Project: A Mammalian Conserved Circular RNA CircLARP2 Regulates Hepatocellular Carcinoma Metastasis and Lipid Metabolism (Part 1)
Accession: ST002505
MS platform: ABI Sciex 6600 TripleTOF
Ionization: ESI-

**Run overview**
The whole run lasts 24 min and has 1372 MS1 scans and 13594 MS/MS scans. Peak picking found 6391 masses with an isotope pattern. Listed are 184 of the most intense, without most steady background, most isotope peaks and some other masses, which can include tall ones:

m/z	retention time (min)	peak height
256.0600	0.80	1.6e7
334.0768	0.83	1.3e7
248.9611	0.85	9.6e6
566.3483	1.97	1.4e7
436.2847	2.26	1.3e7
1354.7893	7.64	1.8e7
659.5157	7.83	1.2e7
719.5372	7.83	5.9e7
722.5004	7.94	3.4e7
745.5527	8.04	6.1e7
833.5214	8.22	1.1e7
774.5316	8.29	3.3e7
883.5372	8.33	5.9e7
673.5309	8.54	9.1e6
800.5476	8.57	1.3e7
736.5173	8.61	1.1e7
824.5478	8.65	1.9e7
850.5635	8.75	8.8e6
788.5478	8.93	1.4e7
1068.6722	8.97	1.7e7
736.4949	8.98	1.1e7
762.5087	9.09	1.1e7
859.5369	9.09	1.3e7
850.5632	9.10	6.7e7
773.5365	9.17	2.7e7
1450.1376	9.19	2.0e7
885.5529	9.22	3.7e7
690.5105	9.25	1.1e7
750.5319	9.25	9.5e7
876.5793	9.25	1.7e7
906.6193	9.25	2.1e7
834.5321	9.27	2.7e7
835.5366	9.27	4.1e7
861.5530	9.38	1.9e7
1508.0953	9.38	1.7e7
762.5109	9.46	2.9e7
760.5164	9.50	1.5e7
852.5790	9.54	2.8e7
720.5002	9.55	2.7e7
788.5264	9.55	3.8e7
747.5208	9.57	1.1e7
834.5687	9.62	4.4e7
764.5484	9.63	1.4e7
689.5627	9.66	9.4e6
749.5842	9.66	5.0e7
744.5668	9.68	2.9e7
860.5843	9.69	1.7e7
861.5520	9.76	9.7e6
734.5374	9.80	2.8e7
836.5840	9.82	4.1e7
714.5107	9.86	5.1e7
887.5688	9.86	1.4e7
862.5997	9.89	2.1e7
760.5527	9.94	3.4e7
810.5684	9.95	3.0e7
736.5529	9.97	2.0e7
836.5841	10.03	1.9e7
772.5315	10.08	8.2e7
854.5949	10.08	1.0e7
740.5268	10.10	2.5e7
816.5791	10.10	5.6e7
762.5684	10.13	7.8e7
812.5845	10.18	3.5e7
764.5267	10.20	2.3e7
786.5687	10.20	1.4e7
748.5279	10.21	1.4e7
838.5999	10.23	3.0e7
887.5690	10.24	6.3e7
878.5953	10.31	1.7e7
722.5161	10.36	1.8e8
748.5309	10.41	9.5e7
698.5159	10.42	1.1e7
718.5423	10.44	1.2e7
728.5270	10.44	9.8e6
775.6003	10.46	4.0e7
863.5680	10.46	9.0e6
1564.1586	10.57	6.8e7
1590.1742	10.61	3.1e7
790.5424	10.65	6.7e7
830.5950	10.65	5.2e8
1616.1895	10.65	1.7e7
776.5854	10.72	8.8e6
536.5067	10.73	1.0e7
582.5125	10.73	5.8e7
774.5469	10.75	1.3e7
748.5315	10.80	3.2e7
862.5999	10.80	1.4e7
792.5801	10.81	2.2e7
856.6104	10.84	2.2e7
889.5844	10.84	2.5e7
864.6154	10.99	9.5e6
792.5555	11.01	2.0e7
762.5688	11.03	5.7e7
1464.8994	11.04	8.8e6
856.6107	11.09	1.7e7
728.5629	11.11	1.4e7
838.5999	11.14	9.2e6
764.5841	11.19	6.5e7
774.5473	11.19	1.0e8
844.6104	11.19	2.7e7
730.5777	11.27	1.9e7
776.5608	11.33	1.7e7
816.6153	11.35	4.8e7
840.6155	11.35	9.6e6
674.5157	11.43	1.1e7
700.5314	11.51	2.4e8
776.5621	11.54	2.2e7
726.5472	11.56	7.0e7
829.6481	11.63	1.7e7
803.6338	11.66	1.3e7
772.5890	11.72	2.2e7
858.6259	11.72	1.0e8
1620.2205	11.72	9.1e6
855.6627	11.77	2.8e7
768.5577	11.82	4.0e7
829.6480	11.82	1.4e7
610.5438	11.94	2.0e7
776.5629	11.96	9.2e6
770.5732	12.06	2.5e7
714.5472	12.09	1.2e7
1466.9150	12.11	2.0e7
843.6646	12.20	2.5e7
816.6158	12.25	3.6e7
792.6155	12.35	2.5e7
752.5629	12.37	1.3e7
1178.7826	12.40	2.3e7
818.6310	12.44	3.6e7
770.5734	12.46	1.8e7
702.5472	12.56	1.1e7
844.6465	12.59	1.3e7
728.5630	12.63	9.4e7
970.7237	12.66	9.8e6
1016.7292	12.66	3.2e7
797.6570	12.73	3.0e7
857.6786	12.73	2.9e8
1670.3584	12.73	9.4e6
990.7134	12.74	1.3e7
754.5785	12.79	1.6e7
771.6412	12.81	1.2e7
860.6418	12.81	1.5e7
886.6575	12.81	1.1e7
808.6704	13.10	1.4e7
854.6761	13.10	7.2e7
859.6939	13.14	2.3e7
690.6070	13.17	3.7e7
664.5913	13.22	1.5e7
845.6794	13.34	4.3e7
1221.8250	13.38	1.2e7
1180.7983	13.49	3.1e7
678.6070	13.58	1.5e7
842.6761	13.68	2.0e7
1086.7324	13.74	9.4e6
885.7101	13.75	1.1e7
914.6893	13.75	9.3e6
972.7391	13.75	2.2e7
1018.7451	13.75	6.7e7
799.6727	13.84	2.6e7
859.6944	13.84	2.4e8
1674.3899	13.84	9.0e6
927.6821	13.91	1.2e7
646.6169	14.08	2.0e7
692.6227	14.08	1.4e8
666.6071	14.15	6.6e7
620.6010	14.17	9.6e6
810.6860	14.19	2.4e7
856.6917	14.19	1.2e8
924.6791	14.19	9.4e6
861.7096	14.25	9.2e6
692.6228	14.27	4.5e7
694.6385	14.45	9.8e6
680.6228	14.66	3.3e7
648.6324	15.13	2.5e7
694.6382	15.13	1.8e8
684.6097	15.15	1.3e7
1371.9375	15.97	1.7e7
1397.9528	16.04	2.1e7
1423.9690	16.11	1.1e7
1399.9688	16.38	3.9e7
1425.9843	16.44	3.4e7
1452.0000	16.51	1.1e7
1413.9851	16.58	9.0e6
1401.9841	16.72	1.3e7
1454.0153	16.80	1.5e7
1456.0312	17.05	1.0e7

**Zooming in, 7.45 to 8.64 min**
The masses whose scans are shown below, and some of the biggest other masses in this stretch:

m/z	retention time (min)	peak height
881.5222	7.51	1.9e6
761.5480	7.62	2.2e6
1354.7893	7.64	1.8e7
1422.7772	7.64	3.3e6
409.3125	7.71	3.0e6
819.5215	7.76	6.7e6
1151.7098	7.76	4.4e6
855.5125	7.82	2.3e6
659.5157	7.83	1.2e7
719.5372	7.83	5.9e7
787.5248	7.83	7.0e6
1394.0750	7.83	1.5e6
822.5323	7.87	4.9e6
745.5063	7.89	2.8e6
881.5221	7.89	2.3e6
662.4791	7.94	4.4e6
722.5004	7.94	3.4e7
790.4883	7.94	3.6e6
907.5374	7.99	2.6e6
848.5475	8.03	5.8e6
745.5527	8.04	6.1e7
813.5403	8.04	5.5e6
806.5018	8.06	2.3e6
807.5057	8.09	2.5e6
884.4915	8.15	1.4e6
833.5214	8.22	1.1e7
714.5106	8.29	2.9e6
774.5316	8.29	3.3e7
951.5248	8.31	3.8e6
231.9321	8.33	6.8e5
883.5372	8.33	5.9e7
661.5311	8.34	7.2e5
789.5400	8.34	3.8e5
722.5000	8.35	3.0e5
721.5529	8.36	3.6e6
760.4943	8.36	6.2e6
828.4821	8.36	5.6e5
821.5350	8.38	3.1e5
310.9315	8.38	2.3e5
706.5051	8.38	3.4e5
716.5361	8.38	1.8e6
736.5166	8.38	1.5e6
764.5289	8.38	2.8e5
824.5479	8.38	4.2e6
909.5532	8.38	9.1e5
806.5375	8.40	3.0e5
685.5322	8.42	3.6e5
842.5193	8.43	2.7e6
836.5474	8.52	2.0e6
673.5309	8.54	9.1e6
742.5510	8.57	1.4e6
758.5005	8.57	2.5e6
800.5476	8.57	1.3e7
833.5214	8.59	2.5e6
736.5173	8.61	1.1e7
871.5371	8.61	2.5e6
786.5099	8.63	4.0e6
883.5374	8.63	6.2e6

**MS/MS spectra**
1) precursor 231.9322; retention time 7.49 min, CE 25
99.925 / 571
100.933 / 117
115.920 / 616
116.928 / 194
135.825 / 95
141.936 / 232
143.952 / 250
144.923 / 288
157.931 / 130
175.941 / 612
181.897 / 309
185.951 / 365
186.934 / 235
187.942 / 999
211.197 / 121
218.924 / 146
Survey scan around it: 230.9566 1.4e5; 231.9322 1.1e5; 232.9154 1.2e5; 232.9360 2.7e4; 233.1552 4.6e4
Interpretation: Reads as inorganic or metal-containing ion. Confidence 0.80.

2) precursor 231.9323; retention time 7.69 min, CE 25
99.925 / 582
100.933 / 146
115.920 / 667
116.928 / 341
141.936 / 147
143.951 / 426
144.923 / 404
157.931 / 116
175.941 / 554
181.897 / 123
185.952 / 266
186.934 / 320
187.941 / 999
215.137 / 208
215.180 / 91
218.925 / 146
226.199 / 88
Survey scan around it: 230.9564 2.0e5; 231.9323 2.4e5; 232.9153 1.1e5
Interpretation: Reads as inorganic or metal-containing ion. Confidence 0.80.

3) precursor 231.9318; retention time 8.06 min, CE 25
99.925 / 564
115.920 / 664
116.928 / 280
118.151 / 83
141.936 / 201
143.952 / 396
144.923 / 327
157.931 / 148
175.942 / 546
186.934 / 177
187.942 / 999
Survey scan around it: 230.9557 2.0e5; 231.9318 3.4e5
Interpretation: Reads as inorganic or metal-containing ion. Confidence 0.80.

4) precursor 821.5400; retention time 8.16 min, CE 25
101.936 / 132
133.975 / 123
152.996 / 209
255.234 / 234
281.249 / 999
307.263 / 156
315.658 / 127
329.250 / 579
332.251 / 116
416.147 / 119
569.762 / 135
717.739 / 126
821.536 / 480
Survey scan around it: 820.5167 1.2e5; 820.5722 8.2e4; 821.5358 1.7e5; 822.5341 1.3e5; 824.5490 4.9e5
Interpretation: phosphatidylglycerol (or its isomer BMP); PG 18:1_22:5; C46H79O10P; [M-H]-. Double-bond positions are not determined.
Annotated peaks:
821.536 C46H78O10P- precursor
329.250 C22H33O2-
281.249 C18H33O2-
255.234 C16H31O2-
152.996 C3H6O5P-

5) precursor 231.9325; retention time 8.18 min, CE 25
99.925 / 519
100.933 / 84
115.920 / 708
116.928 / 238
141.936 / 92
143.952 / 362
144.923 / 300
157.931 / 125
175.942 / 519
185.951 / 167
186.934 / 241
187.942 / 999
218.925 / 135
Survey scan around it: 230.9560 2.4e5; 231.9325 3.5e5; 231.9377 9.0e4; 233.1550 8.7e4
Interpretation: Reads as inorganic or metal-containing ion. Confidence 0.80.

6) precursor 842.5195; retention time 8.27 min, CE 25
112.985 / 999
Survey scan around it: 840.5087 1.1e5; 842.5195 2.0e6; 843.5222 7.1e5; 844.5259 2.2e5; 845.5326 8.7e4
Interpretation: The ion is C42H78NNaO12P-. This ion alone may not settle the call.

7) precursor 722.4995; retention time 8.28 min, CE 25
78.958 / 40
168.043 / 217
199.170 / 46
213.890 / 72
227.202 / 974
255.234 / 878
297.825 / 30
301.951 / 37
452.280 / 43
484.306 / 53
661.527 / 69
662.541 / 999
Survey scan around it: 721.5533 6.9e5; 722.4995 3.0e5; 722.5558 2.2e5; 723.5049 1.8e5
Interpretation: Tentative composition C37H73NO10P-. Confidence 0.76. Likely class: Glycerophospholipids.
Annotated peaks:
484.306 C22H47NO8P-
452.280 C21H43NO7P-
255.234 C16H31O2-
227.202 C14H27O2-
199.170 C12H23O2-
168.043 C4H11NO4P-
78.958 O3P-

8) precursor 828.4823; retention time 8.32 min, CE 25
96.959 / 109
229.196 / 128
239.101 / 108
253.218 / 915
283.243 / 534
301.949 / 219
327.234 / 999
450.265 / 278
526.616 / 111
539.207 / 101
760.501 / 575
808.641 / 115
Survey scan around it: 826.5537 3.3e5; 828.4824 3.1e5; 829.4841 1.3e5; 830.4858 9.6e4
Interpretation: Tentatively the lipid PE 38:7 (C43H72NO8P, [M-H+HCOONa]-). This ion alone may not settle the call. Confidence 0.54.
Annotated peaks:
539.207 C26H36O10P-
327.234 C22H31O2-
253.218 C16H29O2-

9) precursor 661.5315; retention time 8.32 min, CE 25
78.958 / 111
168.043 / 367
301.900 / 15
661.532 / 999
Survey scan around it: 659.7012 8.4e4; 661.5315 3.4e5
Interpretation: Tentative composition C36H74N2O6P-. This ion alone may not settle the call. Confidence 0.86.
Annotated peaks:
661.532 C36H74N2O6P- precursor
168.043 C4H11NO4P-

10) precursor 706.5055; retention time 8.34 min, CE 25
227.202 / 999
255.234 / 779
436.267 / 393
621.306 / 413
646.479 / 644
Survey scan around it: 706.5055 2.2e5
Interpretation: Tentative composition C37H73NO9P-. Confidence 0.64.
Annotated peaks:
255.234 C16H31O2-
227.202 C14H27O2-

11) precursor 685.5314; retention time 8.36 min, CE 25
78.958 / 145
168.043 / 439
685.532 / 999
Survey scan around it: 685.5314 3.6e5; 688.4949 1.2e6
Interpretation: Ion C38H74N2O6P-, likely [M-H]- of C38H75N2O6P; structure open. Confidence 0.72.
Annotated peaks:
685.532 C38H74N2O6P- precursor
168.043 C4H11NO4P-

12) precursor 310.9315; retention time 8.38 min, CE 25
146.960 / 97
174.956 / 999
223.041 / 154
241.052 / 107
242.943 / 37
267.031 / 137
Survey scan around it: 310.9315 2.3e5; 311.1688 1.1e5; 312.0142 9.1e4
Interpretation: Reads as inorganic or metal-containing ion. Confidence 0.80.

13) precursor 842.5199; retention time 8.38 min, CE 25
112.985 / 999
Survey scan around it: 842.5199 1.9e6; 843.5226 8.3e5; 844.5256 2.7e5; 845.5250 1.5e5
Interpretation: The ion is C42H78NNaO12P-. This ion alone may not settle the call.

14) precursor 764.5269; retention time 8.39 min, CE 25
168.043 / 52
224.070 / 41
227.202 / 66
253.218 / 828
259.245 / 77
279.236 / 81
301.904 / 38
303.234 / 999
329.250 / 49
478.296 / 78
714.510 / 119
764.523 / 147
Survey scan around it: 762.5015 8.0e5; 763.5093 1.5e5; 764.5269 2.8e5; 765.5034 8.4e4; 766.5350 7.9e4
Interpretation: Ion C43H75NO8P-, likely [M-H]- of C43H76NO8P; structure open. Confidence 0.96. Likely class: Glycerophospholipids.
Annotated peaks:
764.523 C43H75NO8P- precursor
714.510 C39H73NO8P- (C4H2 lost)
478.296 C23H45NO7P-
329.250 C22H33O2-
303.234 C20H31O2-
253.218 C16H29O2-
227.202 C14H27O2-
224.070 C7H15NO5P-
168.043 C4H11NO4P-
Chance of each structure for C43H76NO8P [M-H]-:
CCCCCC=CCC=CCC=CCC=CCCCC(=O)OC(COC(=O)CCCCCCCC=CCCCCCC)COP(=O)(O)OCCN(C)C (0.29)
CCCCCC=CCC=CCC=CCC=CCCCC(=O)OCC(COP(=O)(O)OCCN(C)C)OC(=O)CCCCCCCC=CCCCCCC (0.17)
not listed (0.54)

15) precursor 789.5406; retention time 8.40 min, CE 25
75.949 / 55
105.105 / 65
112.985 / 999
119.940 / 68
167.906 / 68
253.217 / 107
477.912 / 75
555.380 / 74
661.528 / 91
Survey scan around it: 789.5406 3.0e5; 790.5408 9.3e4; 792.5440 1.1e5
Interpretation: Tentative composition C39H79N2NaO10P-. This ion alone may not settle the call. Confidence 0.76.
Annotated peaks:
253.217 C16H29O2-
112.985 C2H2NaO4-

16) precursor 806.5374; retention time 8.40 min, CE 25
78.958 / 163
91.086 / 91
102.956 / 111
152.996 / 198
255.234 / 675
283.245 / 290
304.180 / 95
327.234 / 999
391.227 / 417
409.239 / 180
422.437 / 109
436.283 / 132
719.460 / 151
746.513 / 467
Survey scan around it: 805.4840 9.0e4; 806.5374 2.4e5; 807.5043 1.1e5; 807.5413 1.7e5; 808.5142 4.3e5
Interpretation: Tentative composition C45H77NO9P-. This ion alone may not settle the call. Confidence 0.63.
Annotated peaks:
436.283 C25H40O6-•
422.437 C28H56NO-
409.239 C26H33O4-
391.227 C19H36O6P-
327.234 C22H31O2-
283.245 C21H31-
255.234 C16H31O2-
152.996 C3H6O5P-

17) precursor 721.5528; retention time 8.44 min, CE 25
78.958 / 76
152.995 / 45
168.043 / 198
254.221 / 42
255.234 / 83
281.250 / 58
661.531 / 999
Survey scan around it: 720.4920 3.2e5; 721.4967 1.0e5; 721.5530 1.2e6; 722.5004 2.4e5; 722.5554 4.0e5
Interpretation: Level 3: SM 32:0;O2 | C37H77N2O6P | [M+HCOO]-.
Annotated peaks:
661.531 C36H74N2O6P- (C2H4O2 lost)
281.250 C18H33O2-
255.234 C16H31O2-
168.043 C4H11NO4P-

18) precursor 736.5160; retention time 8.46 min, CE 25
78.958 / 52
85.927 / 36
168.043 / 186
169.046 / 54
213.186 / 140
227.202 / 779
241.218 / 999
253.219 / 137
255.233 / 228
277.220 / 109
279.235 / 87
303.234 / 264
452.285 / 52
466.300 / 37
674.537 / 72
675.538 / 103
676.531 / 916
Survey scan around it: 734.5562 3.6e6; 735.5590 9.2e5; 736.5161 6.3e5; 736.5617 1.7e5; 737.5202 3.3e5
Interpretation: Lipid PC 29:0 (C37H74NO8P, [M+HCOO]-); chains and positions are not fixed. Confidence 0.93.
Annotated peaks:
303.234 C20H31O2-
255.233 C16H31O2-
253.219 C16H29O2-
241.218 C15H29O2-
227.202 C14H27O2-
213.186 C13H25O2-
168.043 C8H8O4-•
78.958 O3P-

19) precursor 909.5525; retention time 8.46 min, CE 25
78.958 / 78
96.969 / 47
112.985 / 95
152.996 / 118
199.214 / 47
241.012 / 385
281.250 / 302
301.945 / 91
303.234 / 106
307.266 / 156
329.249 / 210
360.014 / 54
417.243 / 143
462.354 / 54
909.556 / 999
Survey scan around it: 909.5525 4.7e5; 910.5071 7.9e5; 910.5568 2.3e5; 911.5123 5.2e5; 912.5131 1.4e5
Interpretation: Lipid: PI 40:6 (C49H83O13P, [M-H]-).
Annotated peaks:
909.556 C49H82O13P- precursor
417.243 C21H38O6P-
329.249 C22H33O2-
303.234 C20H31O2-
281.250 C18H33O2-
241.012 C6H10O8P-
152.996 C3H6O5P-
96.969 H2O4P-

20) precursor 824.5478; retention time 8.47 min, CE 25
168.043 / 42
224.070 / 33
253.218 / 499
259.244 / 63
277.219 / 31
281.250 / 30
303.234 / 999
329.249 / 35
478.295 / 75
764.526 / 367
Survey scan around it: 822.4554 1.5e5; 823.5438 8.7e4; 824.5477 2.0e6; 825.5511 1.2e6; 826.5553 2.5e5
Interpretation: Fragments are those of a phosphatidylcholine. Mass fits PC 16:1_20:4, C44H78NO8P, as [M+HCOO]-. Chain lengths come from the fragments; sn-positions and double-bond positions are open.
Annotated peaks:
764.526 C43H75NO8P- (C2H4O2 lost)
478.295 C23H45NO7P-
303.234 C20H31O2-
259.244 C19H31-
253.218 C16H29O2-
168.043 C4H11NO4P-

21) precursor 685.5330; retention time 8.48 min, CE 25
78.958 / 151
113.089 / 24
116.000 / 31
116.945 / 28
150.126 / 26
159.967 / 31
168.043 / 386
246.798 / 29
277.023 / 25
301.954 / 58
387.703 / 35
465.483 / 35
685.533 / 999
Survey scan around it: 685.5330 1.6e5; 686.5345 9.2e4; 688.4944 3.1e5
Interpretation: Ion C38H74N2O6P-, likely [M-H]- of C38H75N2O6P; structure open. This scan alone may not settle the call. Confidence 0.75.
Annotated peaks:
685.533 C38H74N2O6P- precursor
168.043 C4H11NO4P-

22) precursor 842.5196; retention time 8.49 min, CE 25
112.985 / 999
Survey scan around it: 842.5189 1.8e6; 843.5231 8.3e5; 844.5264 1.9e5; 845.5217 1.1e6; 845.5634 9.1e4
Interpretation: The ion is C42H78NNaO12P-. This ion alone may not settle the call.

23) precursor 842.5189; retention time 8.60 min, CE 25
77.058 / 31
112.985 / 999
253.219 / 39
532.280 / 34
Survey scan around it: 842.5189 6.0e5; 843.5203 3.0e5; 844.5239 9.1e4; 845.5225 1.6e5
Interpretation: The ion is C42H78NNaO12P-. This ion alone may not settle the call.

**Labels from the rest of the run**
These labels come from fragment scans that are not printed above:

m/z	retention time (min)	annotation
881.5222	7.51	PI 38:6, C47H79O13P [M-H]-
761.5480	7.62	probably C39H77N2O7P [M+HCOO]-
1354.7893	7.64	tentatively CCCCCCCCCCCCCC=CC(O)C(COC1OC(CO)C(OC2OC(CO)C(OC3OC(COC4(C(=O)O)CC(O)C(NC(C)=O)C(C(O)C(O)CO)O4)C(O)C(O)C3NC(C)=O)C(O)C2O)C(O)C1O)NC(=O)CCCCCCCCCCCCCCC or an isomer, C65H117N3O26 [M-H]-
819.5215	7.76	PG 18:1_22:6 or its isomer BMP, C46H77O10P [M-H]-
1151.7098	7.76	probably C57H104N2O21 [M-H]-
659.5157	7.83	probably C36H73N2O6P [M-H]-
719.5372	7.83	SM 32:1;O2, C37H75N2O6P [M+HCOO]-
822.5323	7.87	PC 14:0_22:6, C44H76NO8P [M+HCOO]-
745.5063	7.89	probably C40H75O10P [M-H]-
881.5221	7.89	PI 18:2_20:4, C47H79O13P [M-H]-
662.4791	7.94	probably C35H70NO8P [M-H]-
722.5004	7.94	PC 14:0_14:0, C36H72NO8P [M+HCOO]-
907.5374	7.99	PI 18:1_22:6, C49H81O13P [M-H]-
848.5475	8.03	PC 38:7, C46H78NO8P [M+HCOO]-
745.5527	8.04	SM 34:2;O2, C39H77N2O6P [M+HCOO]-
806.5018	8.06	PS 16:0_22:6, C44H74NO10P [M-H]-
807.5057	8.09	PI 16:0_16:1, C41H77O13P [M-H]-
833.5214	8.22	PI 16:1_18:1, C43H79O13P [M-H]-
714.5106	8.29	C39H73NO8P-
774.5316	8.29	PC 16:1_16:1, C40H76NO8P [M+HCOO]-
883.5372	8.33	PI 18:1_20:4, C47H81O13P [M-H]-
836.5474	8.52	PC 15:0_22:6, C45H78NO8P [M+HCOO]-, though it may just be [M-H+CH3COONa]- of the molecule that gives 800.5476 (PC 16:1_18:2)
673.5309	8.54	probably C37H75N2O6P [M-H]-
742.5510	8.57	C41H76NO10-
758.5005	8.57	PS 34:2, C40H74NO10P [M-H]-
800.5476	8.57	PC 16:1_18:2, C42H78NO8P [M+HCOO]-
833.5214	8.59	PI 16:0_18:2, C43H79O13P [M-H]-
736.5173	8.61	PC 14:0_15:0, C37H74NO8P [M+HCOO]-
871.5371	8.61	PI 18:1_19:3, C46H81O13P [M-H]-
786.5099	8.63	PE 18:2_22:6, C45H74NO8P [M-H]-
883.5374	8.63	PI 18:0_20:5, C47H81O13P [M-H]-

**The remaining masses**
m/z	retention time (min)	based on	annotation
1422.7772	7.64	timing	probably [M-H+HCOONa]- of the molecule that gives 1354.7893 (C65H117N3O26)
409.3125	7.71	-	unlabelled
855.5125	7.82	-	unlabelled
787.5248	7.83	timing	probably [M+HCOO+HCOONa]- of the molecule that gives 719.5372 (SM 32:1;O2)
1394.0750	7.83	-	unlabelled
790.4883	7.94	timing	probably [M+HCOO+HCOONa]- of the molecule that gives 722.5004 (PC 14:0_14:0)
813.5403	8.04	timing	probably [M+HCOO+HCOONa]- of the molecule that gives 745.5527 (SM 34:2;O2)
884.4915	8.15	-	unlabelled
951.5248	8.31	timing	probably [M-H+HCOONa]- of the molecule that gives 883.5372 (PI 18:1_20:4)
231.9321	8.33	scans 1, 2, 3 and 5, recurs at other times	probably an inorganic or metal-containing ion (perhaps background, or a peak's tail)
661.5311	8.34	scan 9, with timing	C36H74N2O6P-, probably an in-source fragment of the molecule that gives 721.5529 (SM 32:0;O2)
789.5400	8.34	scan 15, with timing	probably [M+HCOO+HCOONa]- of the molecule that gives 721.5529 (SM 32:0;O2)
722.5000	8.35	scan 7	tentatively C37H73NO10P-
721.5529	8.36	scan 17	SM 32:0;O2, C37H77N2O6P [M+HCOO]-
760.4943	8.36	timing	probably [M-H]- of the molecule that gives 828.4821 (tentatively PE 38:7)
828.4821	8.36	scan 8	tentatively PE 38:7, C43H72NO8P [M-H+HCOONa]-
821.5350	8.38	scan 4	PG 18:1_22:5 or its isomer BMP, C46H79O10P [M-H]-
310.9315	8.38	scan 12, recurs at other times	probably an inorganic or metal-containing ion (perhaps background, or a peak's tail)
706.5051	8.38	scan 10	tentatively C37H73NO9P-
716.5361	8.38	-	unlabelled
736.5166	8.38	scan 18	PC 29:0, C37H74NO8P [M+HCOO]-
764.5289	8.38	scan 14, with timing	C43H75NO8P-, probably an in-source fragment of the molecule that gives 824.5479 (PC 16:1_20:4)
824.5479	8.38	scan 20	PC 16:1_20:4, C44H78NO8P [M+HCOO]-
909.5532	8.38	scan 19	PI 40:6, C49H83O13P [M-H]-
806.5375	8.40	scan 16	tentatively C45H77NO9P-
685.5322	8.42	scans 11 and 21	probably C38H75N2O6P [M-H]-
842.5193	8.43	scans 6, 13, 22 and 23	probably C42H78NNaO12P-

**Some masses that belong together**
- At 7.64 min, 2 masses probably come from one molecule, tentatively CCCCCCCCCCCCCC=CC(O)C(COC1OC(CO)C(OC2OC(CO)C(OC3OC(COC4(C(=O)O)CC(O)C(NC(C)=O)C(C(O)C(O)CO)O4)C(O)C(O)C3NC(C)=O)C(O)C2O)C(O)C1O)NC(=O)CCCCCCCCCCCCCCC or an isomer (C65H117N3O26): 1354.7893 [M-H]- and 1422.7772 [M-H+HCOONa]-.
- At 7.83 min, 2 masses probably come from one molecule, SM 32:1;O2 (C37H75N2O6P): 719.5372 [M+HCOO]- and 787.5248 [M+HCOO+HCOONa]-.
- At 7.94 min, 2 masses probably come from one molecule, PC 14:0_14:0 (C36H72NO8P): 722.5004 [M+HCOO]- and 790.4883 [M+HCOO+HCOONa]-.
- At 8.04 min, 2 masses probably come from one molecule, SM 34:2;O2 (C39H77N2O6P): 745.5527 [M+HCOO]- and 813.5403 [M+HCOO+HCOONa]-.
- At 8.33 min, 2 masses probably come from one molecule, PI 18:1_20:4 (C47H81O13P): 883.5372 [M-H]- and 951.5248 [M-H+HCOONa]-.
- At 8.36 min, 3 masses probably come from one molecule, SM 32:0;O2 (C37H77N2O6P): 721.5529 [M+HCOO]-, 789.5400 [M+HCOO+HCOONa]- and 661.5311 fragment.
- At 8.36 min, 2 masses probably come from one molecule, tentatively PE 38:7 (C43H72NO8P): 828.4821 [M-H+HCOONa]- and 760.4943 [M-H]-.
- At 8.38 min, 2 masses probably come from one molecule, PC 16:1_20:4 (C44H78NO8P): 824.5479 [M+HCOO]- and 764.5289 fragment.